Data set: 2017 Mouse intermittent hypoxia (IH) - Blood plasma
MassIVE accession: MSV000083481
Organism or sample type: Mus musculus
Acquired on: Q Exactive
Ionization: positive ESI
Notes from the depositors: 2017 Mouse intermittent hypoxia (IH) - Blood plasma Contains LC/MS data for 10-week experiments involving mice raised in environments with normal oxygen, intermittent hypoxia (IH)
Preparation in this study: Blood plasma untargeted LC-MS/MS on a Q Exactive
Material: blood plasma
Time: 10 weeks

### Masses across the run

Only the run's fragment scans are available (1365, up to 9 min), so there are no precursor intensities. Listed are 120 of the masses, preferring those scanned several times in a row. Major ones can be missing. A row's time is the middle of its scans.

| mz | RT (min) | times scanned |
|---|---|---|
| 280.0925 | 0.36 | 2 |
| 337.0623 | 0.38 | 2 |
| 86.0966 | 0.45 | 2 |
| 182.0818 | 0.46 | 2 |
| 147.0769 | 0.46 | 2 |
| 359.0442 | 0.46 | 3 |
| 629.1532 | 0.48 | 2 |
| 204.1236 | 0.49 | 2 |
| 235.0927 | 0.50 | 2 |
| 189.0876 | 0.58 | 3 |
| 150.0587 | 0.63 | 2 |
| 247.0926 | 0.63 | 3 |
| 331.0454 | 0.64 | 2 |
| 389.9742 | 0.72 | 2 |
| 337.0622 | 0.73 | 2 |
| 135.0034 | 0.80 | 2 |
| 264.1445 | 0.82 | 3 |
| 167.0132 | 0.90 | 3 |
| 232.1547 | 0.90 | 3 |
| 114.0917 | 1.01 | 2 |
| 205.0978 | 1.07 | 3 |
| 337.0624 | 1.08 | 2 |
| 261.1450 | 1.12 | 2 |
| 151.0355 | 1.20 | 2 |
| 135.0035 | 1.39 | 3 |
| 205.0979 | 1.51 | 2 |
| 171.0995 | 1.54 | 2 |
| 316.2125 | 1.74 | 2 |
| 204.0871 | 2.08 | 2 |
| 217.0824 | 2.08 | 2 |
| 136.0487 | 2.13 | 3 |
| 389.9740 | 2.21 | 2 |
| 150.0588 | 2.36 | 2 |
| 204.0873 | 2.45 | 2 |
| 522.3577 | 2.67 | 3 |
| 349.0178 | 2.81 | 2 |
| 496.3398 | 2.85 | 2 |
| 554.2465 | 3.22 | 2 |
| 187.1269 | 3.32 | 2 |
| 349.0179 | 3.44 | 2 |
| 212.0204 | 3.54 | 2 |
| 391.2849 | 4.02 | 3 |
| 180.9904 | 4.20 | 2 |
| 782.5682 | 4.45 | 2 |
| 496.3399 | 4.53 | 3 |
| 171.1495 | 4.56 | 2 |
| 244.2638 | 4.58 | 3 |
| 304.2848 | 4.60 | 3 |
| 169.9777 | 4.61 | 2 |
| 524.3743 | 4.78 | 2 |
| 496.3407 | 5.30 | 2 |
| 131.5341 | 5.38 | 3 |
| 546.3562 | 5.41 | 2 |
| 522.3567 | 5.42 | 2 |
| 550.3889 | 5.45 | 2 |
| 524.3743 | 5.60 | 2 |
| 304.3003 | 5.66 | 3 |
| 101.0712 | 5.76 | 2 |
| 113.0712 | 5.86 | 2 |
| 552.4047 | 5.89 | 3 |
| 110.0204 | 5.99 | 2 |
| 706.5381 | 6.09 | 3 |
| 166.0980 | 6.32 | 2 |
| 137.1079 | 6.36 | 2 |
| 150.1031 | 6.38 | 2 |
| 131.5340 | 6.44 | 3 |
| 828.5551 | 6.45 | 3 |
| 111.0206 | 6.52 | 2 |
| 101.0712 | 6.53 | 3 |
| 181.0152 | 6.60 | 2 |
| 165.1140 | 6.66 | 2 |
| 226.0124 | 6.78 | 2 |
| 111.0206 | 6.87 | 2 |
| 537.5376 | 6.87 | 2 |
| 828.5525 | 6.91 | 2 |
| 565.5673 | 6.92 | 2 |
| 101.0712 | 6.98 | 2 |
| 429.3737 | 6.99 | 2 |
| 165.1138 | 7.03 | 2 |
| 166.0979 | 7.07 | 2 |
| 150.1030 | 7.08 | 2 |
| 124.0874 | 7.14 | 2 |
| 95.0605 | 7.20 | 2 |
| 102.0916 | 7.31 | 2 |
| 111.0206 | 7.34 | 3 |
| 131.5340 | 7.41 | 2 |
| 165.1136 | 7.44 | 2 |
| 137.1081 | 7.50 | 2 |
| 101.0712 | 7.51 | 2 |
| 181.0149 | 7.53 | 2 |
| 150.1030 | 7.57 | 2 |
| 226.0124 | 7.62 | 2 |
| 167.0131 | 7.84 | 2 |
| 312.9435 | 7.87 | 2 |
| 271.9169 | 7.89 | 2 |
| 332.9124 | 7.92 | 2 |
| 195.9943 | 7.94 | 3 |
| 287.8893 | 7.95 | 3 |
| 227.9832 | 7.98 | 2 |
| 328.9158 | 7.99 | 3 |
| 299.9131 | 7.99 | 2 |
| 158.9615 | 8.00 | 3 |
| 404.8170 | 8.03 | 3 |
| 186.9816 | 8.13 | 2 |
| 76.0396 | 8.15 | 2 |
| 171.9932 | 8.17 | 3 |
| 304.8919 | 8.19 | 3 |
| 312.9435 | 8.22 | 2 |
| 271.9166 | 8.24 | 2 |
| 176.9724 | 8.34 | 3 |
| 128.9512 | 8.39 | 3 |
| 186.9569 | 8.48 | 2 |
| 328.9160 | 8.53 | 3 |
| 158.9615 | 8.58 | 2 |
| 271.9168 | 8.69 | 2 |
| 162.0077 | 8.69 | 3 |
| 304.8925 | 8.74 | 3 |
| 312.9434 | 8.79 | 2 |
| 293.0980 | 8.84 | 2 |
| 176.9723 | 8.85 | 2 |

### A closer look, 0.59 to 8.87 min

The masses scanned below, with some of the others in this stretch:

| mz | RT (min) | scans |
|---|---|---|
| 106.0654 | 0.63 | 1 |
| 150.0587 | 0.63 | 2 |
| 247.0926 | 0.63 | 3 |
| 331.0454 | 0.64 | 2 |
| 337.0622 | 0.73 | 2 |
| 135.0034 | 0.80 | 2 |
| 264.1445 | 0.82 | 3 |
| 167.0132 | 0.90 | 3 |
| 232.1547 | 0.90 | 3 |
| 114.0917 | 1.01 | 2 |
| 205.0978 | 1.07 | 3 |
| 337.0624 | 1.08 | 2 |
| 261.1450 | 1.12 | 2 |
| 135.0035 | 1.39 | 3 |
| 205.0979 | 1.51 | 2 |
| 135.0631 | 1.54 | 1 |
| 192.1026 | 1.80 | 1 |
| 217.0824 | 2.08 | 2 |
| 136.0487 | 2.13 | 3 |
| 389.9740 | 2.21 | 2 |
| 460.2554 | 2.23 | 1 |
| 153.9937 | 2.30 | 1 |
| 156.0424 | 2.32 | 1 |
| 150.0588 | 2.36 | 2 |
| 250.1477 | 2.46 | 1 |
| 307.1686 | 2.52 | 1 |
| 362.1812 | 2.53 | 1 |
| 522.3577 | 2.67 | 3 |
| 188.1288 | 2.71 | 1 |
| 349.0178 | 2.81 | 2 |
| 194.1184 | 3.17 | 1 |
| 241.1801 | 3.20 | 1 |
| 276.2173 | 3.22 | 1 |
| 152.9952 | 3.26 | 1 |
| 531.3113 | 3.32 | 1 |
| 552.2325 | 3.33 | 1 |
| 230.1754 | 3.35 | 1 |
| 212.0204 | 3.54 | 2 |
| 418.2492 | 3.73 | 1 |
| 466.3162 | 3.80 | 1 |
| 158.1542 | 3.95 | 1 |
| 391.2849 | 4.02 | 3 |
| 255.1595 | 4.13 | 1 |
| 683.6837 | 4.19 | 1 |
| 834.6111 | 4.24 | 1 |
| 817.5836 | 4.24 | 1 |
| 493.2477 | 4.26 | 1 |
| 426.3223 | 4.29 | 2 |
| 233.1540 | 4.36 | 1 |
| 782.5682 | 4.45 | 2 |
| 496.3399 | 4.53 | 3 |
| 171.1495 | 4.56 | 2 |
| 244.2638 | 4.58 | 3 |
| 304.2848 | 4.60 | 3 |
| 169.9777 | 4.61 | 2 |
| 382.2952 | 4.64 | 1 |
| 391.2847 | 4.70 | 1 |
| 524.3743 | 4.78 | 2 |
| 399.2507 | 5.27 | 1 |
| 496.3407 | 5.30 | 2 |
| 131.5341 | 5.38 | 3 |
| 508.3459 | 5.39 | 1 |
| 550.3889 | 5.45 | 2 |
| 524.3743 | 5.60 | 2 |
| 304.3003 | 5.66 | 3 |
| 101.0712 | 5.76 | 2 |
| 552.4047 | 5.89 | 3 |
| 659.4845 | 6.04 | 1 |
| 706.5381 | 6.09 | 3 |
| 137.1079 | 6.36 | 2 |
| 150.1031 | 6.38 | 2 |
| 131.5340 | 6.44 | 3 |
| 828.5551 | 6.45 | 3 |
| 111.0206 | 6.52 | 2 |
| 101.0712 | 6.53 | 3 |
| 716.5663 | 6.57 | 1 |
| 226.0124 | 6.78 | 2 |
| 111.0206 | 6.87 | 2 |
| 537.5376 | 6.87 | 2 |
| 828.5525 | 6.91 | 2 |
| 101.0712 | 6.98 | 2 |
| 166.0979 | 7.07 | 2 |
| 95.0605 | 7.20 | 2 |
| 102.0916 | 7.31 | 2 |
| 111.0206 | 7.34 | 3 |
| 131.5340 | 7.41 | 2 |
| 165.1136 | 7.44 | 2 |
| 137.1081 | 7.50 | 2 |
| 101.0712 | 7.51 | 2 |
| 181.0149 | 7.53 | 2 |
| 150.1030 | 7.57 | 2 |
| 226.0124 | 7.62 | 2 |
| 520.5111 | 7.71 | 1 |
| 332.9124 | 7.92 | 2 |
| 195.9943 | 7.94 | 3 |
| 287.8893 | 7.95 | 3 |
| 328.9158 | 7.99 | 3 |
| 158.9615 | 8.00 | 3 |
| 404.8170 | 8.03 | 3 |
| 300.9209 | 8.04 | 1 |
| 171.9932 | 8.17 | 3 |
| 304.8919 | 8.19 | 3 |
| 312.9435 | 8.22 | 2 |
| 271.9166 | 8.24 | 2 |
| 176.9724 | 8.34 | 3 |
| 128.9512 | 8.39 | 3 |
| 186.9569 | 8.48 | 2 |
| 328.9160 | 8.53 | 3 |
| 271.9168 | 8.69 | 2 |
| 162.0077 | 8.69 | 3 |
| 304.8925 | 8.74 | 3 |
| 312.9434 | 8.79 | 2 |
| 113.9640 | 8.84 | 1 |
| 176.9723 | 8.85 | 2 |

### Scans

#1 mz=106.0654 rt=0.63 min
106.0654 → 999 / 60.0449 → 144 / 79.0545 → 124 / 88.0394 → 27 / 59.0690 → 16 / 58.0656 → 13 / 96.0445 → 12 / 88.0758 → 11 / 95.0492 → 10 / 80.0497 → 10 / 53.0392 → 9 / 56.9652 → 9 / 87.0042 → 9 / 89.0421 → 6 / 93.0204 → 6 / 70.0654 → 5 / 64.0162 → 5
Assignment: Ion formula probably C7H8N+.

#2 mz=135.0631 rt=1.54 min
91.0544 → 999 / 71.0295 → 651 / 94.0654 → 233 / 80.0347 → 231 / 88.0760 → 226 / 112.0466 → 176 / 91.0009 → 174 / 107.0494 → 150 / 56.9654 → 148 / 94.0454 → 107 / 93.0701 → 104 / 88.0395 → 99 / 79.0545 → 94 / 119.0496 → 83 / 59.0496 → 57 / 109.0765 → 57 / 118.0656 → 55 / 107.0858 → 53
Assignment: Low-mass fragments fit 88.0395 C3H6NO2+.

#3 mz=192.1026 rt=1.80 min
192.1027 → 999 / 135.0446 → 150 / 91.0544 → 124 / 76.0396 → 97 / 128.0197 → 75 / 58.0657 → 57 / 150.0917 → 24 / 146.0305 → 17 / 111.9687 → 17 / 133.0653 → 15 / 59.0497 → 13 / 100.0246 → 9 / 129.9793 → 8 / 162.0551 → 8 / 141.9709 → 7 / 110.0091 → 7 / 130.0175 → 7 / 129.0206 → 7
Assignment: Ion formula probably C11H14NO2+. This spectrum alone may not be enough to confirm it. (p = 0.82).
Peak assignments: 58.0657 C3H8N+ loss of C8H6O2 | 59.0497 C3H7O+ loss of C8H7NO | 76.0396 C2H6NO2+ loss of C9H8 | 91.0544 C7H7+ loss of C4H7NO2 | 133.0653 C9H9O+ loss of C2H5NO | 135.0446 C8H7O2+ loss of C3H7N | 150.0917 C9H12NO+ loss of C2H2O | 162.0551 C9H8NO2+ loss of C2H6 | 192.1027 C11H14NO2+ (precursor)

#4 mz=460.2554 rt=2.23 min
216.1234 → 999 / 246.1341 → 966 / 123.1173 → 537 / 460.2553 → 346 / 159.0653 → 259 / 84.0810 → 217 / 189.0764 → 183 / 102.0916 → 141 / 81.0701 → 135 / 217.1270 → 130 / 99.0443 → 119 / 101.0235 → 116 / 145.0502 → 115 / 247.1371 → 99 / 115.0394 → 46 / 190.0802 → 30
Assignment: Ion formula probably C22H38NO9+. (p = 0.87).
Peak assignments: 81.0701 C6H9+ | 84.0810 C5H10N+ | 99.0443 C5H7O2+ | 101.0235 C4H5O3+ | 102.0916 C5H12NO+ | 115.0394 C5H7O3+ | 123.1173 C9H15+ | 145.0502 C6H9O4+ | 159.0653 C7H11O4+ | 189.0764 C8H13O5+ | 216.1234 C10H18NO4+ | 246.1341 C11H20NO5+ | 460.2553 C22H38NO9+ (precursor)

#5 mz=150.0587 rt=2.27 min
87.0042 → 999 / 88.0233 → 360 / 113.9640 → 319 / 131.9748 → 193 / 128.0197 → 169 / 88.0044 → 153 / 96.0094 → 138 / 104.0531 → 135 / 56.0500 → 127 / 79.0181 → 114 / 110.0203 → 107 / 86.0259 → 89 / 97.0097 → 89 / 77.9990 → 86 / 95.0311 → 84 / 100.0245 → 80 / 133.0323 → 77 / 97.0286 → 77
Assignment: The ion is C5H12NO2S+. Some main peaks are unassigned, so the spectrum may be mixed.

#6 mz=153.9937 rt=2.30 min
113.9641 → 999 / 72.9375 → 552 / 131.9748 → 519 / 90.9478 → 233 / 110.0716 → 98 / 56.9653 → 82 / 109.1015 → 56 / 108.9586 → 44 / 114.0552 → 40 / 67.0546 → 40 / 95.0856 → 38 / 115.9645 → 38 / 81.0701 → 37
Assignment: Likely inorganic or metal-containing ion. (p = 0.80)

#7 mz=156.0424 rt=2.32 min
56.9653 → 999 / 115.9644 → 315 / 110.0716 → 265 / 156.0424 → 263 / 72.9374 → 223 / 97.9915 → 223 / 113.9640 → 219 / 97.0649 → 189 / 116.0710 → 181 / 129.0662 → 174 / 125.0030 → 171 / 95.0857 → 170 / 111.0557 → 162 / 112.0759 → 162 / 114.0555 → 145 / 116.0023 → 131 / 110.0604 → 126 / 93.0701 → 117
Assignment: Unknown.

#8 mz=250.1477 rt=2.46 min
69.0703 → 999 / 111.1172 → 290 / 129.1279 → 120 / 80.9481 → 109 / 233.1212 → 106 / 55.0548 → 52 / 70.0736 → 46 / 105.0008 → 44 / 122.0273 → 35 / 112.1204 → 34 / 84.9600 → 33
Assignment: The ion is C11H24NO3S+. (p = 1.00).
Peak assignments: 55.0548 C4H7+ loss of C7H17NO3S | 69.0703 C5H9+ loss of C6H15NO3S | 105.0008 C3H5O2S+ loss of C8H19NO | 111.1172 C8H15+ loss of C3H9NO3S | 129.1279 C8H17O+ loss of C3H7NO2S | 233.1212 C11H21O3S+ loss of NH3

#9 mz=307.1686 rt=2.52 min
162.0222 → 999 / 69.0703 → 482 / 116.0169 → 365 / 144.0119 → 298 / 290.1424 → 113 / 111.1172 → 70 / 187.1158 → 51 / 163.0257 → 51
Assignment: Ion formula probably C13H27N2O4S+. (p = 0.73).
Peak assignments: 69.0703 C5H9+ | 111.1172 C8H15+ loss of C5H12N2O4S | 116.0169 C4H6NOS+ loss of C9H21NO3 | 144.0119 C5H6NO2S+ | 162.0222 C5H8NO3S+ loss of C8H19NO | 187.1158 C10H19OS+ loss of C3H8N2O3 | 290.1424 C13H24NO4S+ loss of NH3

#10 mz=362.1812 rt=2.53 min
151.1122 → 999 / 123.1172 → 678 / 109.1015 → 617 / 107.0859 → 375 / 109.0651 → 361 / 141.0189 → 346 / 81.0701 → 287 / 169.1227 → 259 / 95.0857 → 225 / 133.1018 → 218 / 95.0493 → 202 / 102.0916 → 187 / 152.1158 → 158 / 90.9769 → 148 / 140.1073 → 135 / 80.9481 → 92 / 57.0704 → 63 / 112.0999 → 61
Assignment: C16H28NO8+; most likely C16H24O8 as [M+NH4]+. No structure assigned. (p = 0.97).
Peak assignments: 57.0704 C4H9+ | 81.0701 C6H9+ | 95.0493 C6H7O+ | 95.0857 C7H11+ | 107.0859 C8H11+ | 109.0651 C7H9O+ | 109.1015 C8H13+ | 123.1172 C9H15+ | 133.1018 C10H13+ | 141.0189 C6H5O4+ | 151.1122 C10H15O+ | 169.1227 C10H17O2+ loss of C6H11NO6

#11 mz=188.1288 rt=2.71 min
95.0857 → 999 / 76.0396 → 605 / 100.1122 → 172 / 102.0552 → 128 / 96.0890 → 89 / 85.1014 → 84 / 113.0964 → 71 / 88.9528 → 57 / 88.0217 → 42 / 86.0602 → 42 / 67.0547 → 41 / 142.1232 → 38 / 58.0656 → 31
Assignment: C9H18NO3+; most likely C9H17NO3 as [M+H]+. No structure assigned. (p = 0.94).
Peak assignments: 67.0547 C5H7+ loss of C4H11NO3 | 76.0396 C2H6NO2+ loss of C7H12O | 85.1014 C6H13+ loss of C3H5NO3 | 86.0602 C4H8NO+ loss of C5H10O2 | 95.0857 C7H11+ loss of C2H7NO3 | 100.1122 C6H14N+ loss of C3H4O3 | 102.0552 C4H8NO2+ loss of C5H10O | 113.0964 C7H13O+ loss of C2H5NO2

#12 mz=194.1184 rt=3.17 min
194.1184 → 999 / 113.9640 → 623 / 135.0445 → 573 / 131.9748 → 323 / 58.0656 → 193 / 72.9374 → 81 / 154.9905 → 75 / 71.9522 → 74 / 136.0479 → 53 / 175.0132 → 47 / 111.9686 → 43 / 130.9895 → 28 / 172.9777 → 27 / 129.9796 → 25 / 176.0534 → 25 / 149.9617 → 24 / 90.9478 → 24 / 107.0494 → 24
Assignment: C11H16NO2+; most likely C11H15NO2 as [M+H]+. No structure assigned.

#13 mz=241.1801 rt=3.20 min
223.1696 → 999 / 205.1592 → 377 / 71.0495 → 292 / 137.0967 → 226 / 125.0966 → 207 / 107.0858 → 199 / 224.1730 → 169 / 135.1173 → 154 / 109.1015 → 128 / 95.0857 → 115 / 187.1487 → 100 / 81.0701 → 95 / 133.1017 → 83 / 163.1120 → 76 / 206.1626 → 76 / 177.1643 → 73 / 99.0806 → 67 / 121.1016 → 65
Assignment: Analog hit: FA 18:2;O | [M+H]+ | delta -56.0626 | -C4H8. Ion C14H25O3+, neutral C14H24O3. The scaffold is a hypothesis.
Peak assignments: 71.0495 C4H7O+ loss of C10H18O2 | 81.0701 C6H9+ loss of C8H16O3 | 95.0857 C7H11+ loss of C7H14O3 | 99.0806 C6H11O+ loss of C8H14O2 | 107.0858 C8H11+ loss of C6H14O3 | 109.1015 C8H13+ loss of C6H12O3 | 121.1016 C9H13+ loss of C5H12O3 | 125.0966 C8H13O+ loss of C6H12O2 | 135.1173 C10H15+ loss of C4H10O3 | 163.1120 C11H15O+ | 177.1643 C13H21+ loss of CH2O2 + H2O | 187.1487 C14H19+ loss of 3 H2O | 205.1592 C14H21O+ loss of 2 H2O | 223.1696 C14H23O2+ loss of H2O

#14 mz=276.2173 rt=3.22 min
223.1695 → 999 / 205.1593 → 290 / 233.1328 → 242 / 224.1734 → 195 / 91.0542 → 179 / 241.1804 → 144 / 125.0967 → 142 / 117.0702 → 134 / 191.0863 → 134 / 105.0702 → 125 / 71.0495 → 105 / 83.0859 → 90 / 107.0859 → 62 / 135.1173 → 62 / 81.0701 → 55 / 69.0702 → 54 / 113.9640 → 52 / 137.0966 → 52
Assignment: C14H30NO4+; most likely C14H26O4 as [M+NH4]+. No structure assigned. (p = 0.94).
Peak assignments: 69.0702 C5H9+ | 71.0495 C4H7O+ | 81.0701 C6H9+ | 83.0859 C6H11+ loss of C8H19NO4 | 91.0542 C7H7+ | 105.0702 C8H9+ | 107.0859 C8H11+ | 117.0702 C9H9+ | 125.0967 C8H13O+ | 135.1173 C10H15+ | 137.0966 C9H13O+ | 205.1593 C14H21O+ | 223.1695 C14H23O2+ loss of 2 H2O + NH3 | 241.1804 C14H25O3+ loss of H2O + NH3

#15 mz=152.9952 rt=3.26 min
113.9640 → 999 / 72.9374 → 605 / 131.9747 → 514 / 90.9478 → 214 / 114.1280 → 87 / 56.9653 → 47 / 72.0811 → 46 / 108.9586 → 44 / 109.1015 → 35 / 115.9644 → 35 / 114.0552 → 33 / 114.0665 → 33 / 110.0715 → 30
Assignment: Likely inorganic or metal-containing ion. (p = 0.80)

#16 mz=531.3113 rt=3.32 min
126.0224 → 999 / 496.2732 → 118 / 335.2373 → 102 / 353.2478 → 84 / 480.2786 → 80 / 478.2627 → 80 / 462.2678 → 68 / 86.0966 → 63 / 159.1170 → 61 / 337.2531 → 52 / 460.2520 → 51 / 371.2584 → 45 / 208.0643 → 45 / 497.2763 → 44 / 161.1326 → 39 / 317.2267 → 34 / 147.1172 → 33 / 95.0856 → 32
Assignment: Ion formula probably C26H47N2O7S+. (p = 0.67).
Chance of each structure for C26H43NO7S [M+NH4]+: 0.14 CC(CCC(=O)NCCS(=O)(=O)O)C1CCC2C3C(=O)C(O)C4CC(O)CCC4(C)C3CCC12C (in silico) | 0.86 not listed
Peak assignments: 86.0966 C5H12N+ | 126.0224 C2H8NO3S+ | 159.1170 C12H15+ | 208.0643 C7H14NO4S+ | 371.2584 C24H35O3+ | 460.2520 C26H38NO4S+ | 478.2627 C26H40NO5S+ loss of 2 H2O + NH3 | 496.2732 C26H42NO6S+ loss of H2O + NH3

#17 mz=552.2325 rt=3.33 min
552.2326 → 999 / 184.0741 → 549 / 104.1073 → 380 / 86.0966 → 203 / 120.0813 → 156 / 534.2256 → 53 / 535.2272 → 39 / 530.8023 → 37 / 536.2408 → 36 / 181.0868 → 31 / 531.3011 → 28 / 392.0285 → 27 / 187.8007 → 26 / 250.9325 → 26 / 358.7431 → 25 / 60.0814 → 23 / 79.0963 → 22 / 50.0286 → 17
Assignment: Formula candidates: C20H44NO12P2+, score 0.19; C25H40NNaO9P+, score 0.14; C20H42NO14S+, score 0.09. Low-mass fragments fit 120.0813 C8H10N+, 104.1073 C5H14NO+, 86.0966 C5H12N+.

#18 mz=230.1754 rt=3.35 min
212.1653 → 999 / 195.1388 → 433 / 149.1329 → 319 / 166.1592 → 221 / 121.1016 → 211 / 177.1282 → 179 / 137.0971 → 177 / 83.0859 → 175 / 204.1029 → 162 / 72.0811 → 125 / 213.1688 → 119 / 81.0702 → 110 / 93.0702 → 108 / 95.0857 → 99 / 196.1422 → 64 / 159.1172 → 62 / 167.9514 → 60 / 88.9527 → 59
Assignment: The ion is C12H24NO3+. (p = 1.00).
Peak assignments: 72.0811 C4H10N+ loss of C8H14O3 | 81.0702 C6H9+ loss of C6H15NO3 | 83.0859 C6H11+ loss of C6H13NO3 | 93.0702 C7H9+ | 95.0857 C7H11+ loss of C5H13NO3 | 121.1016 C9H13+ | 137.0971 C9H13O+ | 149.1329 C11H17+ | 159.1172 C12H15+ | 166.1592 C11H20N+ loss of CH2O2 + H2O | 177.1282 C12H17O+ loss of 2 H2O + NH3 | 195.1388 C12H19O2+ loss of H2O + NH3 | 212.1653 C12H22NO2+ loss of H2O

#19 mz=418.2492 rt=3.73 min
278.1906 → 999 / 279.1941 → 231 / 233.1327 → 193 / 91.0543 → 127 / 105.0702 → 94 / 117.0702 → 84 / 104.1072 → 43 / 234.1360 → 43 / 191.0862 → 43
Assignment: C26H32N3O2+; most likely C26H31N3O2 as [M+H]+. No structure assigned. (p = 0.76).
Peak assignments: 91.0543 C7H7+ | 104.1072 C5H14NO+ | 105.0702 C8H9+ | 117.0702 C9H9+ | 191.0862 C15H11+ | 233.1327 C18H17+ loss of C8H15N3O2 | 278.1906 C20H24N+ loss of C6H8N2O2

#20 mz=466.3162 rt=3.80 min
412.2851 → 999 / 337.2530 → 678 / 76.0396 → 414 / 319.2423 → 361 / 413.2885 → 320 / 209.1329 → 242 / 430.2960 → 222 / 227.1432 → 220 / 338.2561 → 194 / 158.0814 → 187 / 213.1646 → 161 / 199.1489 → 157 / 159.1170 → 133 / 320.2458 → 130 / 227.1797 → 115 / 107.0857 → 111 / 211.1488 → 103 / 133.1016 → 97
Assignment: glycocholic acid, C26H43NO6, [M+H]+, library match (level 2). SMILES CC(CCC(=O)NCC(=O)O)C1CCC2C3C(O)CC4CC(O)CCC4(C)C3CC(O)C12C.
Peak assignments: 76.0396 C2H6NO2+ | 107.0857 C8H11+ | 133.1016 C10H13+ | 158.0814 C7H12NO3+ | 159.1170 C12H15+ | 199.1489 C15H19+ | 209.1329 C16H17+ | 211.1488 C16H19+ | 213.1646 C16H21+ | 227.1432 C16H19O+ | 227.1797 C17H23+ | 319.2423 C24H31+ | 337.2530 C24H33O+ | 412.2851 C26H38NO3+ loss of 3 H2O | 430.2960 C26H40NO4+ loss of 2 H2O

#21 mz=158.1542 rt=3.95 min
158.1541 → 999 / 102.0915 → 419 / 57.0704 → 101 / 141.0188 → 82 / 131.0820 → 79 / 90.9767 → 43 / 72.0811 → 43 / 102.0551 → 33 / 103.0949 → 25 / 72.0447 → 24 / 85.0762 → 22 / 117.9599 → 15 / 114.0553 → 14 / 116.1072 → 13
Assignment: C9H20NO+; most likely C9H19NO as [M+H]+. No structure assigned. (p = 0.92).
Peak assignments: 57.0704 C4H9+ loss of C5H11NO | 72.0447 C3H6NO+ loss of C6H14 | 72.0811 C4H10N+ loss of C5H10O | 102.0915 C5H12NO+ loss of C4H8 | 158.1541 C9H20NO+ (precursor)

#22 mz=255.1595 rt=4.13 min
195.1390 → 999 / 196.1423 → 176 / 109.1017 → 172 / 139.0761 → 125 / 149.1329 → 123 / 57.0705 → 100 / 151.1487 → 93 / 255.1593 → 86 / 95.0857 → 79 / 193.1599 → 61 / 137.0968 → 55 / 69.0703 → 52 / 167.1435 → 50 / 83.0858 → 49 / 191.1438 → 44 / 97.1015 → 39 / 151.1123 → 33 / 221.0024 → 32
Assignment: The ion is C14H23O4+. (p = 0.99).
Peak assignments: 57.0705 C4H9+ loss of C10H14O4 | 69.0703 C5H9+ loss of C9H14O4 | 83.0858 C6H11+ loss of C8H12O4 | 95.0857 C7H11+ loss of C7H12O4 | 109.1017 C8H13+ loss of C6H10O4 | 137.0968 C9H13O+ loss of C5H10O3 | 139.0761 C8H11O2+ loss of C6H12O2 | 149.1329 C11H17+ loss of C3H6O4 | 151.1487 C11H19+ loss of C3H4O4 | 167.1435 C11H19O+ loss of C3H4O3 | 191.1438 C13H19O+ loss of CH2O2 + H2O | 193.1599 C13H21O+ loss of CH2O3 | 195.1390 C12H19O2+ loss of C2H4O2 | 255.1593 C14H23O4+ (precursor)

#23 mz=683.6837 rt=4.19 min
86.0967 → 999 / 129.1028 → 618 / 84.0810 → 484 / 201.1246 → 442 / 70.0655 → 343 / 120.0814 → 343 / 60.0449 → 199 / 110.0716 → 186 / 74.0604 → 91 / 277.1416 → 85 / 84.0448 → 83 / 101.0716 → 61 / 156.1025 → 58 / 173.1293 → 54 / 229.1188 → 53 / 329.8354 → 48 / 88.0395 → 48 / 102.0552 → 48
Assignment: Formula candidates: C46H87N2O+, score 0.23. Low-mass fragments fit 156.1025 C8H14NO2+, 129.1028 C6H13N2O+, 120.0814 C8H10N+, 110.0716 C5H8N3+, 101.0716 C4H9N2O+, 86.0967 C5H12N+, 84.0810 C5H10N+, 84.0448 C4H6NO+, 74.0604 C3H8NO+, 70.0655 C4H8N+, 60.0449 C2H6NO+.

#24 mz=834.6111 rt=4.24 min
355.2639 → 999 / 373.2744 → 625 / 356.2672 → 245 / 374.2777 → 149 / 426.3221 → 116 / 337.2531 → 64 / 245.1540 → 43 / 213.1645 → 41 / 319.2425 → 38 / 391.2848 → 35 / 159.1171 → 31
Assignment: The ion is C48H84NO10+. (p = 0.95).
Peak assignments: 213.1645 C16H21+ | 245.1540 C16H21O2+ | 337.2531 C24H33O+ | 355.2639 C24H35O2+ | 373.2744 C24H37O3+ | 426.3221 C24H44NO5+

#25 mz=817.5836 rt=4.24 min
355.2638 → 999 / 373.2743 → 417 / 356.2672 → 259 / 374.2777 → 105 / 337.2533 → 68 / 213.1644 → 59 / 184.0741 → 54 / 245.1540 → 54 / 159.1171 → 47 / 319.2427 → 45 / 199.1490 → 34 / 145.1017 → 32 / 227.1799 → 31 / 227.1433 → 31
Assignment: The ion is C48H81O10+. (p = 1.00). Class: Steroids and steroid derivatives.
Peak assignments: 159.1171 C12H15+ | 213.1644 C16H21+ | 245.1540 C16H21O2+ | 319.2427 C24H31+ | 337.2533 C24H33O+ | 355.2638 C24H35O2+ | 373.2743 C24H37O3+

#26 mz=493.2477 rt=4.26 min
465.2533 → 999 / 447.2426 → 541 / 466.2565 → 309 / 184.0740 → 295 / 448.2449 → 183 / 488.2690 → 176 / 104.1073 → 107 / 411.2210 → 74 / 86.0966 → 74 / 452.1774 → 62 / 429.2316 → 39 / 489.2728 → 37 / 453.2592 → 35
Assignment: Neutral losses: CO to 465.2533, CH2O2 to 447.2426. Low-mass fragments fit 104.1073 C5H14NO+, 86.0966 C5H12N+.

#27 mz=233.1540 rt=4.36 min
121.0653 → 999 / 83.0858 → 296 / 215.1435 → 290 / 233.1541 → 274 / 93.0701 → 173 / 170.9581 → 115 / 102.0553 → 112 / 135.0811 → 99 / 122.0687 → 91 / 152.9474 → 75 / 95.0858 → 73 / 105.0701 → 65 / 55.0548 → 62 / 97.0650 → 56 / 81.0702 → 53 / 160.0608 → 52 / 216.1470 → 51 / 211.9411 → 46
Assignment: The ion is C15H21O2+. (p = 1.00).
Peak assignments: 55.0548 C4H7+ loss of C11H14O2 | 81.0702 C6H9+ loss of C9H12O2 | 83.0858 C6H11+ loss of C9H10O2 | 93.0701 C7H9+ loss of C8H12O2 | 95.0858 C7H11+ loss of C8H10O2 | 97.0650 C6H9O+ loss of C9H12O | 105.0701 C8H9+ loss of C7H12O2 | 121.0653 C8H9O+ loss of C7H12O | 135.0811 C9H11O+ loss of C6H10O | 215.1435 C15H19O+ loss of H2O | 233.1541 C15H21O2+ (precursor)

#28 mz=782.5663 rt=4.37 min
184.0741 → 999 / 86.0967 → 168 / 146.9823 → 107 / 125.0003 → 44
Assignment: The ion is C42H82NNaO8P+. (p = 0.95). Class: Glycerophospholipids.
Peak assignments: 86.0967 C5H12N+ | 146.9823 C2H5NaO4P+

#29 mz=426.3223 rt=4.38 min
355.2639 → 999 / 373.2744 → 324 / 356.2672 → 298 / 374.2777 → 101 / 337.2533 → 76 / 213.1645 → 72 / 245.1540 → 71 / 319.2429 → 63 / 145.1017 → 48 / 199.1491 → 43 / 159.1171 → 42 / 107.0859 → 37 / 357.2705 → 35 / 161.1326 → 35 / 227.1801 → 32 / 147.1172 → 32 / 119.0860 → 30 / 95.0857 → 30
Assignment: Level 2: cholic acid | C24H40O5 | [M+NH4]+ | CC(CCC(=O)O)C1CCC2C3C(O)CC4CC(O)CCC4(C)C3CC(O)C12C.
Peak assignments: 95.0857 C7H11+ | 107.0859 C8H11+ | 119.0860 C9H11+ | 145.1017 C11H13+ | 147.1172 C11H15+ | 159.1171 C12H15+ | 161.1326 C12H17+ | 199.1491 C15H19+ | 213.1645 C16H21+ | 227.1801 C17H23+ | 337.2533 C24H33O+ | 355.2639 C24H35O2+ | 373.2744 C24H37O3+ loss of 2 H2O + NH3

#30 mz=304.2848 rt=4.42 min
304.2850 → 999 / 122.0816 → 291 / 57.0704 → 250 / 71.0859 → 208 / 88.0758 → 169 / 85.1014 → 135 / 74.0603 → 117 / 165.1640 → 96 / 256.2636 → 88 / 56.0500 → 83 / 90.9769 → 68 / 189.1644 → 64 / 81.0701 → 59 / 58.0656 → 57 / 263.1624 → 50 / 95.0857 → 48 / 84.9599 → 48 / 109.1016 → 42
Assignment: C17H38NO3+; most likely C17H37NO3 as [M+H]+. No structure assigned. (p = 0.79).
Chance of each structure for C17H37NO3 [M+H]+: 0.49 N,N-bis(2-hydroxyethyl)tridecan-1-amine oxide, CCCCCCCCCCCCC[N+]([O-])(CCO)CCO | 0.51 not listed
Peak assignments: 56.0500 C3H6N+ | 57.0704 C4H9+ | 58.0656 C3H8N+ | 71.0859 C5H11+ | 74.0603 C3H8NO+ | 81.0701 C6H9+ | 85.1014 C6H13+ | 88.0758 C4H10NO+ | 95.0857 C7H11+ | 109.1016 C8H13+ | 122.0816 C4H12NO3+ loss of C13H26 | 165.1640 C12H21+ | 256.2636 C16H34NO+ loss of CH4O2 | 304.2850 C17H38NO3+ (precursor)

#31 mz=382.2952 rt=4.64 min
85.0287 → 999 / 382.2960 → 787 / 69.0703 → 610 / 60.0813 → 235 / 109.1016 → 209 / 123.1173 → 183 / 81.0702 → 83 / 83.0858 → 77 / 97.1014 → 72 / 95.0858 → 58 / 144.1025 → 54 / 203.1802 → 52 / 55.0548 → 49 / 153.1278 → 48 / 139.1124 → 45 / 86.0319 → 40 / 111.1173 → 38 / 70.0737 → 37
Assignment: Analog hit: CAR 18:2 | [M+H]+ | delta -42.0470 | -C3H6. So [M+H]+ of C22H39NO4. Probably C3H6 fewer (shorter chain); the site is not known. The link is tentative.
Peak assignments: 55.0548 C4H7+ | 60.0813 C3H10N+ | 69.0703 C5H9+ | 81.0702 C6H9+ | 83.0858 C6H11+ | 85.0287 C4H5O2+ | 95.0858 C7H11+ | 97.1014 C7H13+ | 109.1016 C8H13+ | 111.1173 C8H15+ | 123.1173 C9H15+ | 144.1025 C7H14NO2+ | 203.1802 C15H23+ loss of C7H17NO4 | 382.2960 C22H40NO4+ (precursor)

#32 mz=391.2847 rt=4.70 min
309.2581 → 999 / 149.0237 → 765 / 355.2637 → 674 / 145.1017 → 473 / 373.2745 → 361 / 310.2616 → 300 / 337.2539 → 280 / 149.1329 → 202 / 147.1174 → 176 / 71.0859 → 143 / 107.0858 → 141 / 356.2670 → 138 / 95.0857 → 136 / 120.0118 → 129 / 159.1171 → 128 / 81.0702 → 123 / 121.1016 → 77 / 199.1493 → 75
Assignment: Formula C24H38O4, ion [M+H]+. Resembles 12-Ketolithocholic acid (CC(CCC(=O)O)C1CCC2C3CCC4CC(O)CCC4(C)C3CC(=O)C12C) but not peak for peak; possibly an isomer.
Peak assignments: 81.0702 C6H9+ | 95.0857 C7H11+ | 107.0858 C8H11+ | 121.1016 C9H13+ | 145.1017 C11H13+ | 147.1174 C11H15+ | 149.1329 C11H17+ | 159.1171 C12H15+ | 199.1493 C15H19+ loss of C9H20O4 | 309.2581 C23H33+ | 337.2539 C24H33O+ loss of 3 H2O | 355.2637 C24H35O2+ loss of 2 H2O | 373.2745 C24H37O3+ loss of H2O

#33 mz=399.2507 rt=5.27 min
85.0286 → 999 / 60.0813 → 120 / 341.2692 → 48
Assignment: [M+H]+ of C18H39O7P, probably Tri(butoxyethyl)phosphate, CCCCOCCOP(=O)(OCCOCCCC)OCCOCCCC. This scan alone may not settle the call. (p = 0.88).
Chance of each structure for C18H39O7P [M+H]+: 0.88 Tri(butoxyethyl)phosphate, CCCCOCCOP(=O)(OCCOCCCC)OCCOCCCC | 0.12 not listed
Peak assignments: 85.0286 C4H5O2+

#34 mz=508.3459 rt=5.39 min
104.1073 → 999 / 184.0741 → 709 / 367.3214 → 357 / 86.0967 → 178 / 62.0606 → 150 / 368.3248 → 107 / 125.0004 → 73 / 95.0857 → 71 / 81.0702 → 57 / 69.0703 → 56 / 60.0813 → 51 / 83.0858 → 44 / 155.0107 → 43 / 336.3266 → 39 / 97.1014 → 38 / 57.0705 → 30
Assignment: Low-mass fragments fit 104.1073 C5H14NO+, 95.0857 C7H11+, 86.0967 C5H12N+, 81.0702 C6H9+, 69.0703 C5H9+, 62.0606 C2H8NO+, 60.0813 C3H10N+.

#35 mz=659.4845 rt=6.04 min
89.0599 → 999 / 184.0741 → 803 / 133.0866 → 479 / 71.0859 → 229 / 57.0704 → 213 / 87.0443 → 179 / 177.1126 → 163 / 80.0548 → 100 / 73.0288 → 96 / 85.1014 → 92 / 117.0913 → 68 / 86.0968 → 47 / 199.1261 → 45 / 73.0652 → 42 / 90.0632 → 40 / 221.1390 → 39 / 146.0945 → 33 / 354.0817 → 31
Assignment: Low-mass fragments fit 133.0866 C6H13O3+, 117.0913 C6H13O2+, 89.0599 C4H9O2+, 87.0443 C4H7O2+, 85.1014 C6H13+, 73.0288 C3H5O2+, 71.0859 C5H11+, 57.0704 C4H9+.

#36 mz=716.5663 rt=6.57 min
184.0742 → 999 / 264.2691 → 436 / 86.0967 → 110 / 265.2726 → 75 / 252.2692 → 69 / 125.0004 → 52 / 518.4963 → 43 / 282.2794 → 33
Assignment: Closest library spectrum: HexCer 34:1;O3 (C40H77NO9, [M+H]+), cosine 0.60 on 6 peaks; too weak to name it. Low-mass fragments fit 86.0967 C5H12N+.

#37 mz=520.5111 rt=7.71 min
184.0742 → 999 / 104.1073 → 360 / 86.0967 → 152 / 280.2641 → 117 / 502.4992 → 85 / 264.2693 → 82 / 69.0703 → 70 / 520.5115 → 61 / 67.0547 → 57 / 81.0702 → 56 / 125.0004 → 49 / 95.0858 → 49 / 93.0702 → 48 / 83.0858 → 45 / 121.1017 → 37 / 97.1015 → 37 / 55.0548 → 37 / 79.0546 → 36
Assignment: Low-mass fragments fit 104.1073 C5H14NO+, 86.0967 C5H12N+, 81.0702 C6H9+, 69.0703 C5H9+, 67.0547 C5H7+.

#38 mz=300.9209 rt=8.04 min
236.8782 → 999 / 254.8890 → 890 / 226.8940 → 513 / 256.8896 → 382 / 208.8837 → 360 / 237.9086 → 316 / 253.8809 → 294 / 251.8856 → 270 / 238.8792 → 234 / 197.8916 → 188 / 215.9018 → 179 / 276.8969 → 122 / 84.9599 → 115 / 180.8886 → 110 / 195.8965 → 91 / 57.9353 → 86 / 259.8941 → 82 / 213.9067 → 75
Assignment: Likely inorganic or metal-containing ion. (p = 0.80)

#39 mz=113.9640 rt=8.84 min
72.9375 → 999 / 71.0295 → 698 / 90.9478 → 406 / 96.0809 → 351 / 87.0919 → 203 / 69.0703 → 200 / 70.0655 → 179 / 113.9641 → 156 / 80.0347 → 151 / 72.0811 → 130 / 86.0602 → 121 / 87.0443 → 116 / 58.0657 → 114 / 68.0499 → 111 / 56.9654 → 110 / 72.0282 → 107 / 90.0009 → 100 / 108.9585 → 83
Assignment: No confident match or formula.

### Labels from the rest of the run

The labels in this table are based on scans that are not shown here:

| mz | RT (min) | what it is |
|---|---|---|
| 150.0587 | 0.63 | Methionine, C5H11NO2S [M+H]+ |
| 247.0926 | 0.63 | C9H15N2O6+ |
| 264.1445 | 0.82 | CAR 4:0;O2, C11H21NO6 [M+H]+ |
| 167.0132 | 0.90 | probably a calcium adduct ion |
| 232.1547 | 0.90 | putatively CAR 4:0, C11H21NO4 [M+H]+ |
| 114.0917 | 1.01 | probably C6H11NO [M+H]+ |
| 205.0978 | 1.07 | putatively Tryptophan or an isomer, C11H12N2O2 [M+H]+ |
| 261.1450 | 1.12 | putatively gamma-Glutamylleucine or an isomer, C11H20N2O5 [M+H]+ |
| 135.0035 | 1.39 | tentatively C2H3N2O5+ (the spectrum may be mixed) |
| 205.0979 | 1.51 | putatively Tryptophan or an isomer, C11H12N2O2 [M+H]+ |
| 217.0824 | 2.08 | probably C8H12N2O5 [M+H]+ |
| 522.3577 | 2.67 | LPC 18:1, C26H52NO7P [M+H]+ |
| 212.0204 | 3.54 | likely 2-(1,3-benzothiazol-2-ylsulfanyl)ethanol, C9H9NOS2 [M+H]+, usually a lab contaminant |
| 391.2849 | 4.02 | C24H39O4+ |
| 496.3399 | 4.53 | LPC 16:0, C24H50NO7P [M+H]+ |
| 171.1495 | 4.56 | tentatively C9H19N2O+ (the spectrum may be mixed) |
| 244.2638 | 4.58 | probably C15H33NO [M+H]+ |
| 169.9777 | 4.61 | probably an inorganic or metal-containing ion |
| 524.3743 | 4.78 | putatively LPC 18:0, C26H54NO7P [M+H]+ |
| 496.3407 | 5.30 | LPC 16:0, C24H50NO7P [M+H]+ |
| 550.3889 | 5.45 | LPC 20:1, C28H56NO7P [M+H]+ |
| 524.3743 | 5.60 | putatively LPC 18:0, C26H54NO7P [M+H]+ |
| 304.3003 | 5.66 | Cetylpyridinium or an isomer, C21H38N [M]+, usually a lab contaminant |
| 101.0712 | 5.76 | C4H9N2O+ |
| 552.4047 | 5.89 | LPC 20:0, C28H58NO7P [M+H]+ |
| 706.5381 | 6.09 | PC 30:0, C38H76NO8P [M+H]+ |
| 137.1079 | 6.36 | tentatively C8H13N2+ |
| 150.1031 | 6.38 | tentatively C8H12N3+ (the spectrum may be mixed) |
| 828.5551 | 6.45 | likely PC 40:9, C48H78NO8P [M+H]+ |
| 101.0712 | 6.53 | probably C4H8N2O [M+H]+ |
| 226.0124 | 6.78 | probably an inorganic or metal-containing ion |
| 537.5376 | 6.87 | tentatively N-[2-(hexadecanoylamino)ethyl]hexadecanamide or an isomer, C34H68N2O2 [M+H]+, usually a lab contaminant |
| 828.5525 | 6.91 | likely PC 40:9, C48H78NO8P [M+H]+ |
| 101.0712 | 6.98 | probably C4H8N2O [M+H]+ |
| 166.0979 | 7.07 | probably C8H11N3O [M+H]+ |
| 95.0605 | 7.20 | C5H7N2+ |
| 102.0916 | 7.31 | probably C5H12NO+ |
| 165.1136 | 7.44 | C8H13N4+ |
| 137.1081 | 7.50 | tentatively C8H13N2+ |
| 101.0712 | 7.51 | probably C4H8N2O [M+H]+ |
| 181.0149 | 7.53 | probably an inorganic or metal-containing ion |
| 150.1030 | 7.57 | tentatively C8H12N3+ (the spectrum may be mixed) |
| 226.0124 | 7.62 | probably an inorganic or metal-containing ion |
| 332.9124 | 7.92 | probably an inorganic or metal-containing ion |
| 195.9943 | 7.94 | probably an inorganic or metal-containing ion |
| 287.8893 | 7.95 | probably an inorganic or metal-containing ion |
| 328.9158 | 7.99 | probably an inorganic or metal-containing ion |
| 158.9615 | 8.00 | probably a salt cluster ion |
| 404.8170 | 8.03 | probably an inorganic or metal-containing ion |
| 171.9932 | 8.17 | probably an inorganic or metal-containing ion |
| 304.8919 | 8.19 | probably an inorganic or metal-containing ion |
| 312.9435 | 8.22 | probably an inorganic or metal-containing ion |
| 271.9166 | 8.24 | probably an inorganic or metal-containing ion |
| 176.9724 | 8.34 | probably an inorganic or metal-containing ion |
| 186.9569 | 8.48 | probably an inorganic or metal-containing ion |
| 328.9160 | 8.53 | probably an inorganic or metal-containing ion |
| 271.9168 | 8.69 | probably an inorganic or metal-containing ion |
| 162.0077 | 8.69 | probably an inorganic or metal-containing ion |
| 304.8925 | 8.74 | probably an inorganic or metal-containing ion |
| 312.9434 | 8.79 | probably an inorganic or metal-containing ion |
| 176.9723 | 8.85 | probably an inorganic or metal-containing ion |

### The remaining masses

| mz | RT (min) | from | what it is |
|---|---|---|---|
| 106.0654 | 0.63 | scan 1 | tentatively C7H8N+ |
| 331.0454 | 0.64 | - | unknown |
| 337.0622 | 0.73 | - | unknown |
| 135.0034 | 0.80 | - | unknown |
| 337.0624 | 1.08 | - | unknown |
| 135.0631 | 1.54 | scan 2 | unknown |
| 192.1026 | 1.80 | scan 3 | tentatively C11H14NO2+ |
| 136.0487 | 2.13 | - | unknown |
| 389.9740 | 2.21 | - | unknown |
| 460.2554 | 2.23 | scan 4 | tentatively C22H38NO9+ |
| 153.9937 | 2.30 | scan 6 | probably an inorganic or metal-containing ion |
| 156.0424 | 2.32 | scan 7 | unknown |
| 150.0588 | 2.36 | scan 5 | probably C5H12NO2S+ (the spectrum may be mixed) |
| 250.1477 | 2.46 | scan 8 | C11H24NO3S+ |
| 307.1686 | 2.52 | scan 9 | tentatively C13H27N2O4S+ |
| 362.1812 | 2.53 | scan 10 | probably C16H24O8 [M+NH4]+ |
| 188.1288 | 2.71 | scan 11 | probably C9H17NO3 [M+H]+ |
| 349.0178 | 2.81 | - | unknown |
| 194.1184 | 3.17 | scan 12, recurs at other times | probably C11H15NO2 [M+H]+ (perhaps background, or a peak's tail) |
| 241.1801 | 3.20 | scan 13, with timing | probably [M+H-H2O]+ of the molecule that gives 276.2173 (C14H26O4) |
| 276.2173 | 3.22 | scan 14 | probably C14H26O4 [M+NH4]+ |
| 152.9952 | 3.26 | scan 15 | probably an inorganic or metal-containing ion |
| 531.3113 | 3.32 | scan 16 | tentatively C26H47N2O7S+ |
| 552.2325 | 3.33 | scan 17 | unknown |
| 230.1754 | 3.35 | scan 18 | C12H24NO3+ |
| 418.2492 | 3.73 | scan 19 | probably C26H31N3O2 [M+H]+ |
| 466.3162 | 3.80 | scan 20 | putatively glycocholic acid, C26H43NO6 [M+H]+ |
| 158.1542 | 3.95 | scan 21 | probably C9H19NO [M+H]+ |
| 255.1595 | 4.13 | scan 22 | C14H23O4+ |
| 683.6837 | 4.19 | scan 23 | unknown |
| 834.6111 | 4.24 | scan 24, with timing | probably [2M+NH4]+ of the molecule that gives 426.3223 (putatively cholic acid) |
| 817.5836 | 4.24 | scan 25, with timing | probably [2M+H]+ of the molecule that gives 426.3223 (putatively cholic acid) |
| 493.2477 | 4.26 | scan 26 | unknown |
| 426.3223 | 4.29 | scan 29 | putatively cholic acid, C24H40O5 [M+NH4]+ |
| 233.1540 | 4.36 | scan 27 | C15H21O2+ |
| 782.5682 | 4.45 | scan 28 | C42H82NNaO8P+ |
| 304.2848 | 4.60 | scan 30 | probably C17H37NO3 [M+H]+ |
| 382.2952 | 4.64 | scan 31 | probably C22H39NO4 [M+H]+ |
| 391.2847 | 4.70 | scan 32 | tentatively 12-Ketolithocholic acid or an isomer, C24H38O4 [M+H]+ |
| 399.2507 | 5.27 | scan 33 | likely Tri(butoxyethyl)phosphate, C18H39O7P [M+H]+, usually a lab contaminant |
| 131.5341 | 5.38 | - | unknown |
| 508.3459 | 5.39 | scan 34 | unknown |
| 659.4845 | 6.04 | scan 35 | unknown |
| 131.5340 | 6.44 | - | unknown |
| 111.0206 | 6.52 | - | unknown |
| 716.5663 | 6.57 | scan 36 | unknown |
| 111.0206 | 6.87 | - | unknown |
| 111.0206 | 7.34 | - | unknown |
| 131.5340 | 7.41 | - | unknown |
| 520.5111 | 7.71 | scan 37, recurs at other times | unknown (perhaps background, or a peak's tail) |
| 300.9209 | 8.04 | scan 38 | probably an inorganic or metal-containing ion |
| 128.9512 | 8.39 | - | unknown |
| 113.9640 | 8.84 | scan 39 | unknown |

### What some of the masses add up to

- At 3.22 min, 2 masses probably come from one molecule, C14H26O4: 276.2173 [M+NH4]+ and 241.1801 [M+H-H2O]+.
- At 4.29 min, 3 masses probably come from one molecule, putatively cholic acid (C24H40O5): 426.3223 [M+NH4]+, 817.5836 [2M+H]+ and 834.6111 [2M+NH4]+.